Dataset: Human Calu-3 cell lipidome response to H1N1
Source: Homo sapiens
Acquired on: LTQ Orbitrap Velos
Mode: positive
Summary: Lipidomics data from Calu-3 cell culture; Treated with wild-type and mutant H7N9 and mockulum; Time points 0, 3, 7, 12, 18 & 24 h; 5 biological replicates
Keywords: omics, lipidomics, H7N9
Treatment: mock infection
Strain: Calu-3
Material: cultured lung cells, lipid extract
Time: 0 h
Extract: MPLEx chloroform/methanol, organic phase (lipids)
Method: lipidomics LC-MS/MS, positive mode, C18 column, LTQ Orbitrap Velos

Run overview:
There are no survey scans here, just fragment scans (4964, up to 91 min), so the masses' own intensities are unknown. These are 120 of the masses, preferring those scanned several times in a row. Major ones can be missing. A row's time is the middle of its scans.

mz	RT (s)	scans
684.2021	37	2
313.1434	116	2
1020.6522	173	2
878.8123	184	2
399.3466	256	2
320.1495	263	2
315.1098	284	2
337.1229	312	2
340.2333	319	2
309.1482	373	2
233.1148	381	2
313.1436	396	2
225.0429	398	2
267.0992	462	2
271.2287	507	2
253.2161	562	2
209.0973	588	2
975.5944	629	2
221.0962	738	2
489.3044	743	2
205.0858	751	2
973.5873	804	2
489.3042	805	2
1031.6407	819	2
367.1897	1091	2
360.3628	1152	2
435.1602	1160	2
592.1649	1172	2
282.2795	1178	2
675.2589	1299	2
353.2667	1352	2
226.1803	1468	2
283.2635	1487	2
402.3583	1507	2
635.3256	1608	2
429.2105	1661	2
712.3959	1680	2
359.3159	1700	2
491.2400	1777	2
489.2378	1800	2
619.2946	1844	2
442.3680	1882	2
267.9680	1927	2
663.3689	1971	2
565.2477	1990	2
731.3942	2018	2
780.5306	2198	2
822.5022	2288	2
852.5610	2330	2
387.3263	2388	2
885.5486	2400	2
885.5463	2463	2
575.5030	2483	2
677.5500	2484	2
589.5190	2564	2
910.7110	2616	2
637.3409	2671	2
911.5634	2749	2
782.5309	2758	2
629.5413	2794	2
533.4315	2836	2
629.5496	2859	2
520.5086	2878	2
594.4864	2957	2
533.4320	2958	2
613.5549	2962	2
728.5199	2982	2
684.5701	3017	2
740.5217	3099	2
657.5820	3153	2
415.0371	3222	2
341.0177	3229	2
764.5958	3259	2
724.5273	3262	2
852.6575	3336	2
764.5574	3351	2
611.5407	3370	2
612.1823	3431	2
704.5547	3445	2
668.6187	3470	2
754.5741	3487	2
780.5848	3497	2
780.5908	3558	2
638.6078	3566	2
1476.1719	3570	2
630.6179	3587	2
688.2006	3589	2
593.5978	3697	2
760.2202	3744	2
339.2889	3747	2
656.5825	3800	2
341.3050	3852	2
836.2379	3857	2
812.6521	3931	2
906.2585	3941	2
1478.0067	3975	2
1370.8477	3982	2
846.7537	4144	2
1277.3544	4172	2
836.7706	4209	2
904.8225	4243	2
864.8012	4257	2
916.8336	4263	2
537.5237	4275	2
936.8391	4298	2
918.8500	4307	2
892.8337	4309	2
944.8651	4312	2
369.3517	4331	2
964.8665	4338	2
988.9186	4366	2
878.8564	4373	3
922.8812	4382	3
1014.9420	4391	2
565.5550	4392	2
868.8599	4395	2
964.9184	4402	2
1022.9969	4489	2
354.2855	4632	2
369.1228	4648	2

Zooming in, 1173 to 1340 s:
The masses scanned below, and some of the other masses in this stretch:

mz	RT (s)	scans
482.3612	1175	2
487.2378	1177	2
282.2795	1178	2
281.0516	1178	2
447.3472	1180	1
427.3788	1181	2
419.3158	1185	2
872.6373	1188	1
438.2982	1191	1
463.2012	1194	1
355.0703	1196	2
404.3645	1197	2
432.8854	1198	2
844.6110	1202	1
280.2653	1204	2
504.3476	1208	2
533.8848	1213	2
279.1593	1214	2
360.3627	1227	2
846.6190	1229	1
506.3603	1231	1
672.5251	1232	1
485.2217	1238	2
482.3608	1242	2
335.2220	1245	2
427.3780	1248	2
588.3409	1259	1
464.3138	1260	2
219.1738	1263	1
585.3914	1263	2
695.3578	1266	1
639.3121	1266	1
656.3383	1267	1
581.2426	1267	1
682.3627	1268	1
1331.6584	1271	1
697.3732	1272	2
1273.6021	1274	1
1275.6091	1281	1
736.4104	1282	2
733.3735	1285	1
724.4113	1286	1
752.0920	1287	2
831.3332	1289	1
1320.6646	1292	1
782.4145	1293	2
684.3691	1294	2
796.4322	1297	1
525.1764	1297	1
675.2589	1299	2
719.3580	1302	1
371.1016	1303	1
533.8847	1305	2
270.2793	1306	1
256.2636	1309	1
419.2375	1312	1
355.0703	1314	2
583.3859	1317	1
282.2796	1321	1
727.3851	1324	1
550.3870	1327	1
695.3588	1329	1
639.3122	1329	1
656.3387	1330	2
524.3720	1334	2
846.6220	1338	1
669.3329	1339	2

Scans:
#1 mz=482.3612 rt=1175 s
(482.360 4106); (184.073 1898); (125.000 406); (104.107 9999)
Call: Probably LPC O-16:0, C24H52NO6P, as [M+H]+.
Peak assignments:
m/z 482.360 precursor
m/z 184.073 C5H15NO4P+
m/z 125.000 C2H6O4P+
m/z 104.107 C5H14NO+

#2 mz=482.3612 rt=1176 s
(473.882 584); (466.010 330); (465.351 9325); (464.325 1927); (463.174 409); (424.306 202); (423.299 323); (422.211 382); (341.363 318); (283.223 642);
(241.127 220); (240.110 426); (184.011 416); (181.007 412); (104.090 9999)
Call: Ion formula C24H53NO6P+; adduct and structure open. This scan alone may not settle the call.

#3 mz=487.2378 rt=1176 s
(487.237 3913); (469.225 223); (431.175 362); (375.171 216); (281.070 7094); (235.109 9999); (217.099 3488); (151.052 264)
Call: Ranked ion formulas (unconfirmed): C24H41O6P2+, score 0.83. The first would be C24H40O6P2 as [M+H]+. If C24H41O6P2+: peaks explained: 281.070 C10H19O5P2+, 217.099 C10H18O3P+.

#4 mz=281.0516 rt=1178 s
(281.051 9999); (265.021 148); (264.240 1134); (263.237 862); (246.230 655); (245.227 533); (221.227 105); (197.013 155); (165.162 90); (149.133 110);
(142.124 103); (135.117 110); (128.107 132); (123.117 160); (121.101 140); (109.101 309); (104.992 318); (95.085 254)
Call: Unassigned.

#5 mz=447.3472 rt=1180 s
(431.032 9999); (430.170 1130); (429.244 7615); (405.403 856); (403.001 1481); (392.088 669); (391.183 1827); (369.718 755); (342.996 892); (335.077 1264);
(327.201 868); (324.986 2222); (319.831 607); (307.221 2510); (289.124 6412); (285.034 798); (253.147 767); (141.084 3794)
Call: Ion formula probably C28H47O4+. Much of the strong signal is not assigned to this ion.

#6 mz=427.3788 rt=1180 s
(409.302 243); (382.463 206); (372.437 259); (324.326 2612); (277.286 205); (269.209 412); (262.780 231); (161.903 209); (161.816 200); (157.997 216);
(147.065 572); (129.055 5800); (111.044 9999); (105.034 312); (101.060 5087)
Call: Ion C26H51O4+, likely [M+H]+ of C26H50O4; structure open. Likely class: Fatty Acyls.
Peak assignments:
m/z 147.065 C6H11O4+
m/z 129.055 C6H9O3+
m/z 111.044 C6H7O2+
m/z 101.060 C5H9O2+
Ranked candidates for C26H50O4 [M+H]+:
bis(8-methylnonyl) hexanedioate, CC(C)CCCCCCCOC(=O)CCCCC(=O)OCCCCCCCC(C)C (0.21)
didecyl hexanedioate, CCCCCCCCCCOC(=O)CCCCC(=O)OCCCCCCCCCC (0.08)
bis(5-methyl-2-propan-2-ylhexyl) hexanedioate, CC(C)CCC(COC(=O)CCCCC(=O)OCC(CCC(C)C)C(C)C)C(C)C (0.03)
not listed (0.68)

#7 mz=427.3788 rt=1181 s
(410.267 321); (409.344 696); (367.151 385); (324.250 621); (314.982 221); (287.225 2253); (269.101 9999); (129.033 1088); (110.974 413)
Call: Ion formula C26H51O4+; adduct and structure open. This scan alone may not settle the call. Much of the strong signal is not assigned to this ion.

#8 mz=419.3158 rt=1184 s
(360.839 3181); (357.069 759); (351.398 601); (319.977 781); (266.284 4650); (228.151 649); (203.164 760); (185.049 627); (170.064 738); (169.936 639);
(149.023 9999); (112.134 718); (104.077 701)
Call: Ion formula probably C26H43O4+. Likely class: Benzene and substituted derivatives.
Peak assignments:
m/z 203.164 C11H23O3+
m/z 149.023 C8H5O3+

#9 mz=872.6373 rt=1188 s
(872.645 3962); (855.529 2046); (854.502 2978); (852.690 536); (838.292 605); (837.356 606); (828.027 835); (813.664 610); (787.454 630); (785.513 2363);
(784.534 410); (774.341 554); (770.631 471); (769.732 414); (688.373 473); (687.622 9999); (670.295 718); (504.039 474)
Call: Ion formula probably C48H91NO10P+. Likely class: Glycerophospholipids.
Peak assignments:
m/z 872.645 precursor
m/z 770.631 C48H84NO6+

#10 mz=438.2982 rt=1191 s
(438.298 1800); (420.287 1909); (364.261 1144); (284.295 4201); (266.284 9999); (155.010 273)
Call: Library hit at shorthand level: LPE O-16:1 | C21H44NO6P | [M+H]+. Compound class: ether lysophosphatidylethanolamine.
Peak assignments:
m/z 438.298 precursor
m/z 420.287 C21H43NO5P+ (H2O lost)
m/z 364.261 C18H39NO4P+ (C3H6O2 lost)
m/z 284.295 C18H38NO+ (C3H7O5P lost)
m/z 266.284 C18H36N+ (C3H9O6P lost)
m/z 155.010 C3H8O5P+

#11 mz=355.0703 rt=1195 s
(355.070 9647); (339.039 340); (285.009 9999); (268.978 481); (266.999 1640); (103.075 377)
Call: Likely siloxane background ion.

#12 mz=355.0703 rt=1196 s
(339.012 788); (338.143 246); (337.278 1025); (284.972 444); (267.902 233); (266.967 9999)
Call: Likely siloxane background ion. This scan alone may not settle the call.

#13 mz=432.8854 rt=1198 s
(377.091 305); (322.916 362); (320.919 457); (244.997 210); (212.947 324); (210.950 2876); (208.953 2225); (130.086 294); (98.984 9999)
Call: Likely inorganic or metal-containing ion.

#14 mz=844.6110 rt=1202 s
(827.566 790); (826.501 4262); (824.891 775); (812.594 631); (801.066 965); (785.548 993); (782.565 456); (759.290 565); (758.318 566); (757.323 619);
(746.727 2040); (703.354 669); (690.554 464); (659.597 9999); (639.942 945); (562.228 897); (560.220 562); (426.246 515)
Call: Level 3: PS 40:2 | C46H86NO10P | [M+H]+.
Peak assignments:
m/z 782.565 C44H81NO8P+ (C2H6O2 lost)
m/z 659.597 C43H79O4+ (C3H8NO6P lost)

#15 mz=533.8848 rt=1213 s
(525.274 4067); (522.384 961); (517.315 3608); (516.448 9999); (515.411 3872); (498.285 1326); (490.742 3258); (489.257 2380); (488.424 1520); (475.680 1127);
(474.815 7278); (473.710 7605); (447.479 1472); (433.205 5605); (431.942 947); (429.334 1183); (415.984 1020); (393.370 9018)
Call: Likely inorganic or metal-containing ion. This scan alone may not settle the call.

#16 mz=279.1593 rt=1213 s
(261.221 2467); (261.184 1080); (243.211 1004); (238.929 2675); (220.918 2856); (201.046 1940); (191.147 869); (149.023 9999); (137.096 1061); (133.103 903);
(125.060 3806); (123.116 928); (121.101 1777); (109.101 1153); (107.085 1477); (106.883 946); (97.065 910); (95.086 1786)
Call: Ion C16H23O4+, likely [M+H]+ of C16H22O4; structure open. Likely class: Benzene and substituted derivatives.
Peak assignments:
m/z 149.023 C8H5O3+ (C8H18O lost)
m/z 137.096 C9H13O+ (C7H10O3 lost)
m/z 125.060 C7H9O2+ (C9H14O2 lost)
m/z 123.116 C9H15+ (C7H8O4 lost)
m/z 121.101 C9H13+ (C7H10O4 lost)
m/z 109.101 C8H13+ (C8H10O4 lost)
m/z 107.085 C8H11+ (C8H12O4 lost)
m/z 97.065 C6H9O+ (C10H14O3 lost)
m/z 95.086 C7H11+ (C9H12O4 lost)
Ranked candidates for C16H22O4 [M+H]+:
Dibutyl phthalate, CCCCOC(=O)c1ccccc1C(=O)OCCCC (0.09)
Octyl hydrogen phthalate, CCCCCCCCOC(=O)c1ccccc1C(=O)O (0.03)
Diisobutyl phthalate, CC(C)COC(=O)c1ccccc1C(=O)OCC(C)C (0.03)
not listed (0.85)

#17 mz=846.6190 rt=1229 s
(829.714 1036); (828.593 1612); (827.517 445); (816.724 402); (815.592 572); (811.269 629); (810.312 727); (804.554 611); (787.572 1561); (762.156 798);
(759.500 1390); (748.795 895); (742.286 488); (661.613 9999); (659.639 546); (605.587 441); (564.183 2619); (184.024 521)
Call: phosphatidylserine; PS 40:1; C46H88NO10P; [M+H]+. Sum composition; the individual chains are not resolved.
Peak assignments:
m/z 787.572 C43H82NO9P+•
m/z 661.613 C43H81O4+ (C3H8NO6P lost)
m/z 605.587 C40H77O3+
m/z 184.024 C7H6NO5+

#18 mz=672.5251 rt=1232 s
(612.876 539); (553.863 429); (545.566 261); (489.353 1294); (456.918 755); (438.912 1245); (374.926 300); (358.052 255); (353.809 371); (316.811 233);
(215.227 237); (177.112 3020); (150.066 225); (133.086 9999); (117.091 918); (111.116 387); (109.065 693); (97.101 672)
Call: Tentatively CCCCCCCCCCCCCCOCCOCCOCCOCCOCCOCCOCCOCCOCCOCCO or a related isomer (C34H70O11, [M+NH4]+). Likely class: Organooxygen compounds.
Peak assignments:
m/z 177.112 C8H17O4+
m/z 133.086 C6H13O3+
m/z 117.091 C6H13O2+
m/z 109.065 C7H9O+
m/z 97.101 C7H13+

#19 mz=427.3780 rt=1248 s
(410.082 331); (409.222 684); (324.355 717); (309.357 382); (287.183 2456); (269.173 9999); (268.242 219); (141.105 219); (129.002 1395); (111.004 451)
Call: Ion formula C26H51O4+; adduct and structure open. This scan alone may not settle the call. Much of the strong signal is not assigned to this ion.

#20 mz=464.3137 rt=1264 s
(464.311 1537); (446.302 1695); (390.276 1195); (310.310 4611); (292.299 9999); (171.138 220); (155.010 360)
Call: [M+H]+ of LPE O-18:2, C23H46NO6P.
Peak assignments:
m/z 464.311 precursor
m/z 446.302 C23H45NO5P+ (H2O lost)
m/z 390.276 C20H41NO4P+ (C3H6O2 lost)
m/z 310.310 C20H40NO+ (C3H7O5P lost)
m/z 292.299 C20H38N+ (C3H9O6P lost)

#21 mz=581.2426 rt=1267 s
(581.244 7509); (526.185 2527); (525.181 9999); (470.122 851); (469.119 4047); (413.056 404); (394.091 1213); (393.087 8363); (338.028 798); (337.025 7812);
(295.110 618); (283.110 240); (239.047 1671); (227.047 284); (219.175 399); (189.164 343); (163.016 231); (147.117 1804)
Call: Precursor loses C4H8 to 525.181. Fragments with one fitting formula: 147.117 C11H15+.

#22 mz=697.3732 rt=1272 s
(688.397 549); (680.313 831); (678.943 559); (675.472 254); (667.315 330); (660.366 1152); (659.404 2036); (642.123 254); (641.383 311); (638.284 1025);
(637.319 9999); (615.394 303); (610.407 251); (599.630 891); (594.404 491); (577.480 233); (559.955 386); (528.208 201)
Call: Ranked ion formulas (unconfirmed): C43H53O8+, score 0.11.

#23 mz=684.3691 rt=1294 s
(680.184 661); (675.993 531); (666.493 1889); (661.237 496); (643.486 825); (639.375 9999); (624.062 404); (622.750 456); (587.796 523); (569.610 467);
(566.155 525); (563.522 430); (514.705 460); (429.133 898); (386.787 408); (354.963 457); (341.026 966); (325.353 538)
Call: Likely siloxane background ion. This scan alone may not settle the call.

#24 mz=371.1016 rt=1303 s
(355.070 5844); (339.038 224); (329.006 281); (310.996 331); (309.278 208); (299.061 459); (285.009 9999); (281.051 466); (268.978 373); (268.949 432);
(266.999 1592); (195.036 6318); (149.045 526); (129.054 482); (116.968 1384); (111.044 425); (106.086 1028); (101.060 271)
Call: Likely siloxane background ion.

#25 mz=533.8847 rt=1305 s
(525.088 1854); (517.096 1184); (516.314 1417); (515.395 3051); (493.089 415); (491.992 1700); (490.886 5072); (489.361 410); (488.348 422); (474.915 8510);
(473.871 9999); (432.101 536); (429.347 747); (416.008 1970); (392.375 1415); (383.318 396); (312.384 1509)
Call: Likely inorganic or metal-containing ion. This scan alone may not settle the call.

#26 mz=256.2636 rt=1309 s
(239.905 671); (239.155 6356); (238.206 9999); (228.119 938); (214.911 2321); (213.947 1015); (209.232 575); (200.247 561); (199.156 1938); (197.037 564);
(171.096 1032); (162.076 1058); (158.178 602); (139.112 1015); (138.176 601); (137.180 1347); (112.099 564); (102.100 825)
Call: Ion formula probably C16H34NO+. This scan alone may not settle the call.

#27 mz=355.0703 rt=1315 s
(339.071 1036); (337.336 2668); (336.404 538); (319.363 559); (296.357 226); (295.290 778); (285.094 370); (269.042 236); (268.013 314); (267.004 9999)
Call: Likely siloxane background ion. This scan alone may not settle the call.

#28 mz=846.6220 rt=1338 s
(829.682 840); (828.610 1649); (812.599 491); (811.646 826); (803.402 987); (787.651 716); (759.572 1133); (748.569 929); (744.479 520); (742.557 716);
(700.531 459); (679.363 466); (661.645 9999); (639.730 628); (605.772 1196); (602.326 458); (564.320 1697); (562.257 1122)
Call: Ion formula probably C46H89NO10P+. This scan alone may not settle the call.

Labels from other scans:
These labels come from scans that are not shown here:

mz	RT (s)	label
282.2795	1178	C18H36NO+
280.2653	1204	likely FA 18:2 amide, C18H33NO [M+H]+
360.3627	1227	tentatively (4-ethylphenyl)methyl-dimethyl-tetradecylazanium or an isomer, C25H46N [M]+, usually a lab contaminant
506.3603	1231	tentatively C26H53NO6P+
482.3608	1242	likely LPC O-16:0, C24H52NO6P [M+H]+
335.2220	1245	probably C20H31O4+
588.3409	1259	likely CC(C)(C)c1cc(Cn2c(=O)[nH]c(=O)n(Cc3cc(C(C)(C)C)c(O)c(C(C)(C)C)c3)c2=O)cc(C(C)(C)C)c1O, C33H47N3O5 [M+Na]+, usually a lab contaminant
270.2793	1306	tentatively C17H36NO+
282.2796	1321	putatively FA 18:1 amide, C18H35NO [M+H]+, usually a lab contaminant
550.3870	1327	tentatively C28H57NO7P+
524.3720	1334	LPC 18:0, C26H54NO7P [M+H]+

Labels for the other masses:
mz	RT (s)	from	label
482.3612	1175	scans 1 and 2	likely LPC O-16:0, C24H52NO6P [M+H]+
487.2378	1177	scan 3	no label
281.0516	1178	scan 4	no label
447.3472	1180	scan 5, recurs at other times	tentatively C28H47O4+ (the spectrum may be mixed) (perhaps background, or a peak's tail)
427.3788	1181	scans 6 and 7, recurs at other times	probably C26H50O4 [M+H]+ (perhaps background, or a peak's tail)
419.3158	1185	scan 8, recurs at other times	tentatively C26H43O4+ (perhaps background, or a peak's tail)
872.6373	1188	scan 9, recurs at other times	tentatively C48H91NO10P+ (perhaps background, or a peak's tail)
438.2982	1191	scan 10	putatively LPE O-16:1, C21H44NO6P [M+H]+
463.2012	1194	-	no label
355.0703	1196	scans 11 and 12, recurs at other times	probably a siloxane background ion (perhaps background, or a peak's tail)
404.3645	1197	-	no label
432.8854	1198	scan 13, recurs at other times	probably an inorganic or metal-containing ion (perhaps background, or a peak's tail)
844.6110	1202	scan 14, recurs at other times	PS 40:2, C46H86NO10P [M+H]+ (perhaps background, or a peak's tail)
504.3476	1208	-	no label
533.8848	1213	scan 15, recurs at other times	probably an inorganic or metal-containing ion (perhaps background, or a peak's tail)
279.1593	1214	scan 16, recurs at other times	probably C16H22O4 [M+H]+ (perhaps background, or a peak's tail)
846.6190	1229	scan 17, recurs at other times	PS 40:1, C46H88NO10P [M+H]+ (perhaps background, or a peak's tail)
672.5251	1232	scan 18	tentatively CCCCCCCCCCCCCCOCCOCCOCCOCCOCCOCCOCCOCCOCCOCCO or an isomer, C34H70O11 [M+NH4]+, usually a lab contaminant
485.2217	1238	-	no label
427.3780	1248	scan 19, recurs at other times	probably C26H51O4+ (the spectrum may be mixed) (perhaps background, or a peak's tail)
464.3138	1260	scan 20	LPE O-18:2, C23H46NO6P [M+H]+
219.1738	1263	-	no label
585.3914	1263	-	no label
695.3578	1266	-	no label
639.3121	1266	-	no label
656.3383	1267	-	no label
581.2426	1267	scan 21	no label
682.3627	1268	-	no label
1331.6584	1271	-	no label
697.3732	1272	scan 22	no label
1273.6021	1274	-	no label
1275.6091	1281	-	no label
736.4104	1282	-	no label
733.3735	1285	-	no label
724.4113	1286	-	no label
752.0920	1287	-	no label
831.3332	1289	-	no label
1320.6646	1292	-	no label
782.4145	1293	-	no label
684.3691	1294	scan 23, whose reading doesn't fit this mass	no label
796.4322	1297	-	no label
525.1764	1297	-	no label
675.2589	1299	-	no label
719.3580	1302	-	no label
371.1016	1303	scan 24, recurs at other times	probably a siloxane background ion (perhaps background, or a peak's tail)
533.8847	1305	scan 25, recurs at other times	probably an inorganic or metal-containing ion (perhaps background, or a peak's tail)
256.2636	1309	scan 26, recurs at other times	tentatively C16H34NO+ (perhaps background, or a peak's tail)
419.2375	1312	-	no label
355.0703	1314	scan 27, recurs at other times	probably a siloxane background ion (perhaps background, or a peak's tail)
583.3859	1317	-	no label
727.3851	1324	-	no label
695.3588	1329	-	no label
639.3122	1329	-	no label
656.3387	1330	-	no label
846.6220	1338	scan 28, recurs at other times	tentatively C46H89NO10P+ (perhaps background, or a peak's tail)
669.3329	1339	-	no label